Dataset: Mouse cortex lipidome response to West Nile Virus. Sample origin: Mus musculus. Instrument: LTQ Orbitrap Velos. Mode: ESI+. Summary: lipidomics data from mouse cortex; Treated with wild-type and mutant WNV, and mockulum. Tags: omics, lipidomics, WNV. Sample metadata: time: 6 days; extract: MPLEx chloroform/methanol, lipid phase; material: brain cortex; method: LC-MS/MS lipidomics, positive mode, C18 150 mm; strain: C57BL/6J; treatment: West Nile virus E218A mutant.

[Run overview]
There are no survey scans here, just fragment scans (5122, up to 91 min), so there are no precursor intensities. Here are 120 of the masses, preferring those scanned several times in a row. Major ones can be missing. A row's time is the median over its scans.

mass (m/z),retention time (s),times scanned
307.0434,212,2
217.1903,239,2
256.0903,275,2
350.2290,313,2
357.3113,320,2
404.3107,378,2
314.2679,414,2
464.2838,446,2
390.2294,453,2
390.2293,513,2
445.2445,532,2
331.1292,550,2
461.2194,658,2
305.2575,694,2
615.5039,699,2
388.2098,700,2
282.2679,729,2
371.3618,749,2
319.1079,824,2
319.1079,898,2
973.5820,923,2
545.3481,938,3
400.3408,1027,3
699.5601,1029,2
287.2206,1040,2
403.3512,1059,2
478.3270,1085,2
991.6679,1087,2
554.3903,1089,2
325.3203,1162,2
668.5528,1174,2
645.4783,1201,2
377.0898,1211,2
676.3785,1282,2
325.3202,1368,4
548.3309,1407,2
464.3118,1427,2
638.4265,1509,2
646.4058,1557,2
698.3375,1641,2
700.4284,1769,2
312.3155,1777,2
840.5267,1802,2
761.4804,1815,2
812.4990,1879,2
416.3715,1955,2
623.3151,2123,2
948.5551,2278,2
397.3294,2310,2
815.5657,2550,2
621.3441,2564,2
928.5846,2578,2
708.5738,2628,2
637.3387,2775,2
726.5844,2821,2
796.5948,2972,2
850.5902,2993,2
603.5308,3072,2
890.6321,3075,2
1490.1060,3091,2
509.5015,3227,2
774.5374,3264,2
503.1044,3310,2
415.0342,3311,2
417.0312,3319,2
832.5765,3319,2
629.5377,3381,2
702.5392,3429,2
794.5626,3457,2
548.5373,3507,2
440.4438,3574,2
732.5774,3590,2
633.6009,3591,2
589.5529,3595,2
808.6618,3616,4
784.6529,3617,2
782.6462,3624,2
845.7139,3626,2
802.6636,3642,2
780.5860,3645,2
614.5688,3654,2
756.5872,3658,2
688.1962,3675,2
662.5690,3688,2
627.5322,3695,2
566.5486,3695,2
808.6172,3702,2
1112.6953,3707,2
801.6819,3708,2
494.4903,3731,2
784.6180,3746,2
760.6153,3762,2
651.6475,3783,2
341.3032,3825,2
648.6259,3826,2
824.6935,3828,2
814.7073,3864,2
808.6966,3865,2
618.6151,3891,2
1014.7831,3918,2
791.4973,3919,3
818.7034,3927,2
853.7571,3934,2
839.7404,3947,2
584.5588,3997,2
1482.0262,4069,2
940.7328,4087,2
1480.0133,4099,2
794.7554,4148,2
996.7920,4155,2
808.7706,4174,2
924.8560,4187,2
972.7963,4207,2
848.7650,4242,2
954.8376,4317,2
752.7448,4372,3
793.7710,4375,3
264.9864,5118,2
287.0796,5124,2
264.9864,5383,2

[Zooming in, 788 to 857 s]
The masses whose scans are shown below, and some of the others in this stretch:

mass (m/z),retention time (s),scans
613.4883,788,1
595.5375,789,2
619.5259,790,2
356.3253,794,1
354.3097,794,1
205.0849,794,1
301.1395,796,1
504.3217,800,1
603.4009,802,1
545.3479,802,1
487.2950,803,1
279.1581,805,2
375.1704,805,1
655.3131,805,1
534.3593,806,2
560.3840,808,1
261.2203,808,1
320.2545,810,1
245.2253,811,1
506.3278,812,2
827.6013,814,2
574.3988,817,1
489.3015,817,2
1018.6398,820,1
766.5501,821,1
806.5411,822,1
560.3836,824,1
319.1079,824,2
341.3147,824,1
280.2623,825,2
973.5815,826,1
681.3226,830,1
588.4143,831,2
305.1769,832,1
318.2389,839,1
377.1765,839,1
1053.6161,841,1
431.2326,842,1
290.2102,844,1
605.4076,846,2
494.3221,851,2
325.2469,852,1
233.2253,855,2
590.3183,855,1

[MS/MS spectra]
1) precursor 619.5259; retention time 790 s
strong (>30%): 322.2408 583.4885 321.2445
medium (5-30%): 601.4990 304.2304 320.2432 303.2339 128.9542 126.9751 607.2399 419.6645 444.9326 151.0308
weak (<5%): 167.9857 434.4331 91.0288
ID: Tentative composition C39H71O5+. This scan alone may not settle the call. Some main peaks are unassigned, so the spectrum may be mixed.

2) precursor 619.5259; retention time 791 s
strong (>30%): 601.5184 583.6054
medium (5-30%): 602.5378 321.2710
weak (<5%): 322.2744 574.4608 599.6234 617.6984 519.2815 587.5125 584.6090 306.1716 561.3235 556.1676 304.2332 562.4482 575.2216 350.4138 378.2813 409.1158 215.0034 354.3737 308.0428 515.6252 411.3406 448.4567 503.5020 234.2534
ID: Likely formula C39H70O5 ([M+H]+, ion C39H71O5+).
Peaks:
- 601.5184 C39H69O4+

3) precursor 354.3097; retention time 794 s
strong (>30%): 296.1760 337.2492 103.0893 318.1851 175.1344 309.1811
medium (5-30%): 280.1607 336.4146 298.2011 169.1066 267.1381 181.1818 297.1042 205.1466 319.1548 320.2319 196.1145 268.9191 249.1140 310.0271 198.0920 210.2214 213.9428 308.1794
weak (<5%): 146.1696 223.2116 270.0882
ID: Tentative composition C23H41NNa+. Another ion of the same compound would help confirm this. Some main peaks are unassigned, so the spectrum may be mixed.

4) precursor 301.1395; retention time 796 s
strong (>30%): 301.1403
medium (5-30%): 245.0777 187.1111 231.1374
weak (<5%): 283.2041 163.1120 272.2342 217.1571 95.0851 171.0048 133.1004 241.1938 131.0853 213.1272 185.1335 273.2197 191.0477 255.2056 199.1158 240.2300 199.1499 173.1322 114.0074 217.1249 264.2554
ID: Tentatively Dibutyl phthalate, CCCCOC(=O)c1ccccc1C(=O)OCCCC or a related isomer (C16H22O4, [M+Na]+). Likely class: Benzene and substituted derivatives.
Peaks:
- 301.1403 C16H22NaO4+ (precursor)
- 245.0777 C12H14NaO4+
- 231.1374 C15H19O2+
- 213.1272 C15H17O+
- 187.1111 C13H15O+
- 173.1322 C13H17+
- 163.1120 C11H15O+
- 133.1004 C10H13+
- 131.0853 C10H11+
- 95.0851 C7H11+

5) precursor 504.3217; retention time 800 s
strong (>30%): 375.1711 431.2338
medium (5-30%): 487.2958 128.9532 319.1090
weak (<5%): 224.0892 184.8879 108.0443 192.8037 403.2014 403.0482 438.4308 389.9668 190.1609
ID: Tentative composition C29H47NO4P+.
Peaks:
- 487.2958 C29H44O4P+
- 431.2338 C25H36O4P+
- 375.1711 C21H28O4P+
- 319.1090 C17H20O4P+
Candidates for C29H43O4P [M+NH4]+, with the chance of each:
- 47% CC(C)(C)c1cc2c(c(C(C)(C)C)c1)OP(=O)(O)Oc1c(cc(C(C)(C)C)cc1C(C)(C)C)C2
- 53% not listed

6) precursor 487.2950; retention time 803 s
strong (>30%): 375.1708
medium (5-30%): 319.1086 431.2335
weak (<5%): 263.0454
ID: [M+H]+ of C29H43O4P; best candidate, uncertain: CC(C)(C)c1cc2c(c(C(C)(C)C)c1)OP(=O)(O)Oc1c(cc(C(C)(C)C)cc1C(C)(C)C)C2. Likely class: Organic phosphoric acids and derivatives.
Peaks:
- 431.2335 C25H36O4P+
- 375.1708 C21H28O4P+
- 319.1086 C17H20O4P+
Candidates for C29H43O4P [M+H]+, with the chance of each:
- 54% CC(C)(C)c1cc2c(c(C(C)(C)C)c1)OP(=O)(O)Oc1c(cc(C(C)(C)C)cc1C(C)(C)C)C2
- 4% CC(C)(C)c1ccc2c(C(C)(C)C)c1Cc1c(C(C)(C)C)ccc(c1C(C)(C)C)OP(=O)(O)O2
- 4% COP1(=O)Oc2c(cc(C(C)(C)C)cc2C(C)(C)C)-c2cc(C(C)(C)C)cc(C(C)(C)C)c2O1
- 4% CC(C)(C)c1cc2c(c(C(C)(C)C)c1)Cc1c(cc(C(C)(C)C)cc1C(C)(C)C)OP(=O)(O)O2
- 34% not listed

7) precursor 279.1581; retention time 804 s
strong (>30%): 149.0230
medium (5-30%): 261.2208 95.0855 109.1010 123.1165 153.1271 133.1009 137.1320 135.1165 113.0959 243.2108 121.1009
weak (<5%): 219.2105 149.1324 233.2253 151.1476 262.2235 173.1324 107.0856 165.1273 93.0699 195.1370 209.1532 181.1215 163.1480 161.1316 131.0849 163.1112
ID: Likely formula C16H22O4 ([M+H]+, ion C16H23O4+).
Peaks:
- 153.1271 C10H17O+
- 149.0230 C8H5O3+
- 137.1320 C10H17+
- 135.1165 C10H15+
- 133.1009 C10H13+
- 123.1165 C9H15+
- 121.1009 C9H13+
- 113.0959 C7H13O+
- 109.1010 C8H13+
- 95.0855 C7H11+

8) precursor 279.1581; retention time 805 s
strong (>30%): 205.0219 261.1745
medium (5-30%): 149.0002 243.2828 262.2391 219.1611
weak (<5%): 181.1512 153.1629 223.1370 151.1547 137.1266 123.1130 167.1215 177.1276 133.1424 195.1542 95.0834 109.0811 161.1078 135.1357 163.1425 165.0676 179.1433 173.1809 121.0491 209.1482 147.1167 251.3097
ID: Ion formula C16H23O4+; adduct and structure open. This scan alone may not settle the call. Some main peaks are unassigned, so the spectrum may be mixed.

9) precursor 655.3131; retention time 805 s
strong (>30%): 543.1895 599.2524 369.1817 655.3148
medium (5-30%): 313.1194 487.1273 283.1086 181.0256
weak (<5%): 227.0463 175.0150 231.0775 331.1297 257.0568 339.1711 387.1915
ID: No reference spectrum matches. Tentative formulas, best first: C40H44N2NaO5+, score 0.20. Losses from the precursor: C4H8 to 599.2524.

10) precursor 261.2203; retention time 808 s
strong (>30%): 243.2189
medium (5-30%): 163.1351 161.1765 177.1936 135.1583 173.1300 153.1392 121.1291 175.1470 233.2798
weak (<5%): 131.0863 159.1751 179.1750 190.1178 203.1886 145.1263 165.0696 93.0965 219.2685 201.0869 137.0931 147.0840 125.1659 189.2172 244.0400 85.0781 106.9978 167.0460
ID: Ion formula C18H29O+; adduct and structure open. This scan alone may not settle the call. Some main peaks are unassigned, so the spectrum may be mixed.

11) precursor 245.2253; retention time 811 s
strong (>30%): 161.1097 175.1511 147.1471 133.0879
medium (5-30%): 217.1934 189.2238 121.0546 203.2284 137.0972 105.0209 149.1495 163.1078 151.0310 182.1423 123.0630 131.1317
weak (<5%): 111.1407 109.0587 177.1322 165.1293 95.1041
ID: Ion formula C18H29+; adduct and structure open. This scan alone may not settle the call. Some main peaks are unassigned, so the spectrum may be mixed.

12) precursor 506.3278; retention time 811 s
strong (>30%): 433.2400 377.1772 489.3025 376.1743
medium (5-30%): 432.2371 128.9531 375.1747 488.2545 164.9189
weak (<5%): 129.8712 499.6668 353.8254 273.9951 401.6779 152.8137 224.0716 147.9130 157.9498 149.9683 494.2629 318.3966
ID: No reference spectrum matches. No formula scored well. Losses from the precursor: NH3 to 489.3025.

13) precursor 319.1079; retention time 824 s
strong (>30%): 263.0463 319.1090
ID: Tentative composition C16H16FN2O4+. This scan alone may not settle the call.
Peaks:
- 319.1090 C16H16FN2O4+ (precursor)
- 263.0463 C12H8FN2O4+

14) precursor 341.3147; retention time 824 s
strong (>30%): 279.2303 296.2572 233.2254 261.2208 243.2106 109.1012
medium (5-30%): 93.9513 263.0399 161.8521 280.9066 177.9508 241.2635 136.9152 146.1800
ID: Tentative composition C20H41N2O2+. This scan alone may not settle the call.

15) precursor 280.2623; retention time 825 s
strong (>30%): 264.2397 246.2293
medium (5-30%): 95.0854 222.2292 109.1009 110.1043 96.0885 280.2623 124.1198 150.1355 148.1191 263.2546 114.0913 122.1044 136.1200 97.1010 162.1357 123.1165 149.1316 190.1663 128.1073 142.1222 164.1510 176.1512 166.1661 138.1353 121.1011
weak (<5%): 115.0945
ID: Ion formula C18H34NO+; adduct and structure open. This scan alone may not settle the call. Some main peaks are unassigned, so the spectrum may be mixed.

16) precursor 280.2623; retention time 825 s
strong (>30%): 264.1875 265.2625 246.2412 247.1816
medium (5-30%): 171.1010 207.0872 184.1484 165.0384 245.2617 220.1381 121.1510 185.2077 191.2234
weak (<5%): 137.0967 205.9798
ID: Ion formula C18H34NO+; adduct and structure open. This scan alone may not settle the call. Some main peaks are unassigned, so the spectrum may be mixed.

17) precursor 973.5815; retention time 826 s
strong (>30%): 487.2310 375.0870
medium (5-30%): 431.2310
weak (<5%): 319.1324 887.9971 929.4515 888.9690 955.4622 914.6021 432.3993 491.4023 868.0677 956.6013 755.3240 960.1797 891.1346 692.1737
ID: Tentative composition C58H87O8P2+. This scan alone may not settle the call.
Peaks:
- 431.2310 C18H41O7P2+

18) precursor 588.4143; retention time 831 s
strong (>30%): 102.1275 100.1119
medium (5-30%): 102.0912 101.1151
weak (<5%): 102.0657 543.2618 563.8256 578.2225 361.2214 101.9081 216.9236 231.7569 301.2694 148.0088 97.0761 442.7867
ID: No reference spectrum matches. No formula scored well. Small ions: 102.1275 C6H16N+, 102.0912 C5H12NO+, 100.1119 C6H14N+.

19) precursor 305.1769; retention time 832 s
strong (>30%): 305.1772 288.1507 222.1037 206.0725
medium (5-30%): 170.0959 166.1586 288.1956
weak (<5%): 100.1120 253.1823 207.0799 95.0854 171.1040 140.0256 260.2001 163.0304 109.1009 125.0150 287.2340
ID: Likely formula C18H25ClN2 ([M+H]+, ion C18H26ClN2+).
Peaks:
- 305.1772 C18H26ClN2+ (precursor)
- 288.1507 C18H23ClN+
- 222.1037 C13H17ClN+
- 206.0725 C12H13ClN+
- 170.0959 C12H12N+
- 166.1586 C11H20N+

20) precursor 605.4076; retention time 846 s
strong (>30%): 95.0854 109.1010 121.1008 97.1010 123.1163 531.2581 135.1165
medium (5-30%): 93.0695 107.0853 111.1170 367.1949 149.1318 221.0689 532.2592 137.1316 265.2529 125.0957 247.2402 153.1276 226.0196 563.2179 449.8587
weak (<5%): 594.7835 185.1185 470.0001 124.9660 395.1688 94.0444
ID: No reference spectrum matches. No formula scored well. Small ions: 153.1276 C10H17O+, 149.1318 C11H17+, 137.1316 C10H17+, 135.1165 C10H15+, 125.0957 C8H13O+, 123.1163 C9H15+, 121.1008 C9H13+, 111.1170 C8H15+, 109.1010 C8H13+, 107.0853 C8H11+, 97.1010 C7H13+, 95.0854 C7H11+, 93.0695 C7H9+.

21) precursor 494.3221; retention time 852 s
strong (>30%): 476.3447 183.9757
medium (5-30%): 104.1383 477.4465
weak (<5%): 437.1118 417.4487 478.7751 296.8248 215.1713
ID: Tentative composition C24H49NO7P+. Some main peaks are unassigned, so the spectrum may be mixed.

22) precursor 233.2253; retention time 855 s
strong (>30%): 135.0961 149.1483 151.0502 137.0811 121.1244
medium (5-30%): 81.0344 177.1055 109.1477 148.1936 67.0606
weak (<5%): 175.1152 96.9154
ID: Ion formula C17H29+; adduct and structure open. This scan alone may not settle the call. Some main peaks are unassigned, so the spectrum may be mixed.

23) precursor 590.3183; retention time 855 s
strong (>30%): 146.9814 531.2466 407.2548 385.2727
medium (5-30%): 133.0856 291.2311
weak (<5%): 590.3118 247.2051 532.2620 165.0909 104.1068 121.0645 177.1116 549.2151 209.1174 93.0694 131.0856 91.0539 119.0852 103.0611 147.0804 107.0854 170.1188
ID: Likely the lipid LPC 22:6 (C30H50NO7P, [M+Na]+).
Peaks:
- 531.2466 C27H41NaO7P+
- 385.2727 C25H37O3+
- 291.2311 C19H31O2+
- 247.2051 C17H27O+
- 146.9814 C2H5NaO4P+

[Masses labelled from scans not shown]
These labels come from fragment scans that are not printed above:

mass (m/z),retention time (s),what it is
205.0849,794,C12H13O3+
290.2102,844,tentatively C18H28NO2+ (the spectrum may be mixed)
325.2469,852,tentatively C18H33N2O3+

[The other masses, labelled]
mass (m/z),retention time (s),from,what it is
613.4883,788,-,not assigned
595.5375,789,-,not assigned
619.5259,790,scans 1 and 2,probably C39H70O5 [M+H]+
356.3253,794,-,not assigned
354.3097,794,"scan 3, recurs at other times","tentatively C23H41NNa+ (the spectrum may be mixed) (perhaps background, or a peak's tail)"
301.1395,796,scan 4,"tentatively Dibutyl phthalate or an isomer, C16H22O4 [M+Na]+, usually a lab contaminant"
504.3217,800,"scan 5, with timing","probably [M+NH4]+ of the molecule that gives 487.2950 (C29H43O4P), usually a lab contaminant"
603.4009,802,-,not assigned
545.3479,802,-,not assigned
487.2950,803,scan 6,"tentatively CC(C)(C)c1cc2c(c(C(C)(C)C)c1)OP(=O)(O)Oc1c(cc(C(C)(C)C)cc1C(C)(C)C)C2, C29H43O4P [M+H]+, usually a lab contaminant"
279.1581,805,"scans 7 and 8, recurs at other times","probably C16H22O4 [M+H]+ (perhaps background, or a peak's tail)"
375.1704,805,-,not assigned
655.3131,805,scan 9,not assigned
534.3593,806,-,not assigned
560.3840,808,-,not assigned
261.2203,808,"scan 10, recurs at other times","probably C18H29O+ (the spectrum may be mixed) (perhaps background, or a peak's tail)"
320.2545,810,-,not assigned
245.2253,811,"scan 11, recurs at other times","probably C18H29+ (the spectrum may be mixed) (perhaps background, or a peak's tail)"
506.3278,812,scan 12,not assigned
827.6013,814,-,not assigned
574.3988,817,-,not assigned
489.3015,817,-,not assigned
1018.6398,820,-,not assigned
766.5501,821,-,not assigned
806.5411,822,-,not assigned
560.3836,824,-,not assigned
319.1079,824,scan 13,tentatively C16H16FN2O4+
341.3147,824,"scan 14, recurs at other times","tentatively C20H41N2O2+ (perhaps background, or a peak's tail)"
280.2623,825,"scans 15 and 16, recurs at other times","probably C18H34NO+ (the spectrum may be mixed) (perhaps background, or a peak's tail)"
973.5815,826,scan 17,tentatively C58H87O8P2+
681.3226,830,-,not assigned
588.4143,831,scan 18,not assigned
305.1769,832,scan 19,probably C18H25ClN2 [M+H]+
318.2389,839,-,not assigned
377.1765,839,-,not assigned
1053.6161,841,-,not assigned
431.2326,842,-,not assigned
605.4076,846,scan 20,not assigned
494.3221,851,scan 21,tentatively C24H49NO7P+ (the spectrum may be mixed)
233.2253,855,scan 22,probably C17H29+ (the spectrum may be mixed)
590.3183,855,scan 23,"likely LPC 22:6, C30H50NO7P [M+Na]+"

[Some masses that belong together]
- At 803 s, 2 masses probably come from one molecule, tentatively CC(C)(C)c1cc2c(c(C(C)(C)C)c1)OP(=O)(O)Oc1c(cc(C(C)(C)C)cc1C(C)(C)C)C2 (C29H43O4P), usually a lab contaminant: 487.2950 [M+H]+ and 504.3217 [M+NH4]+.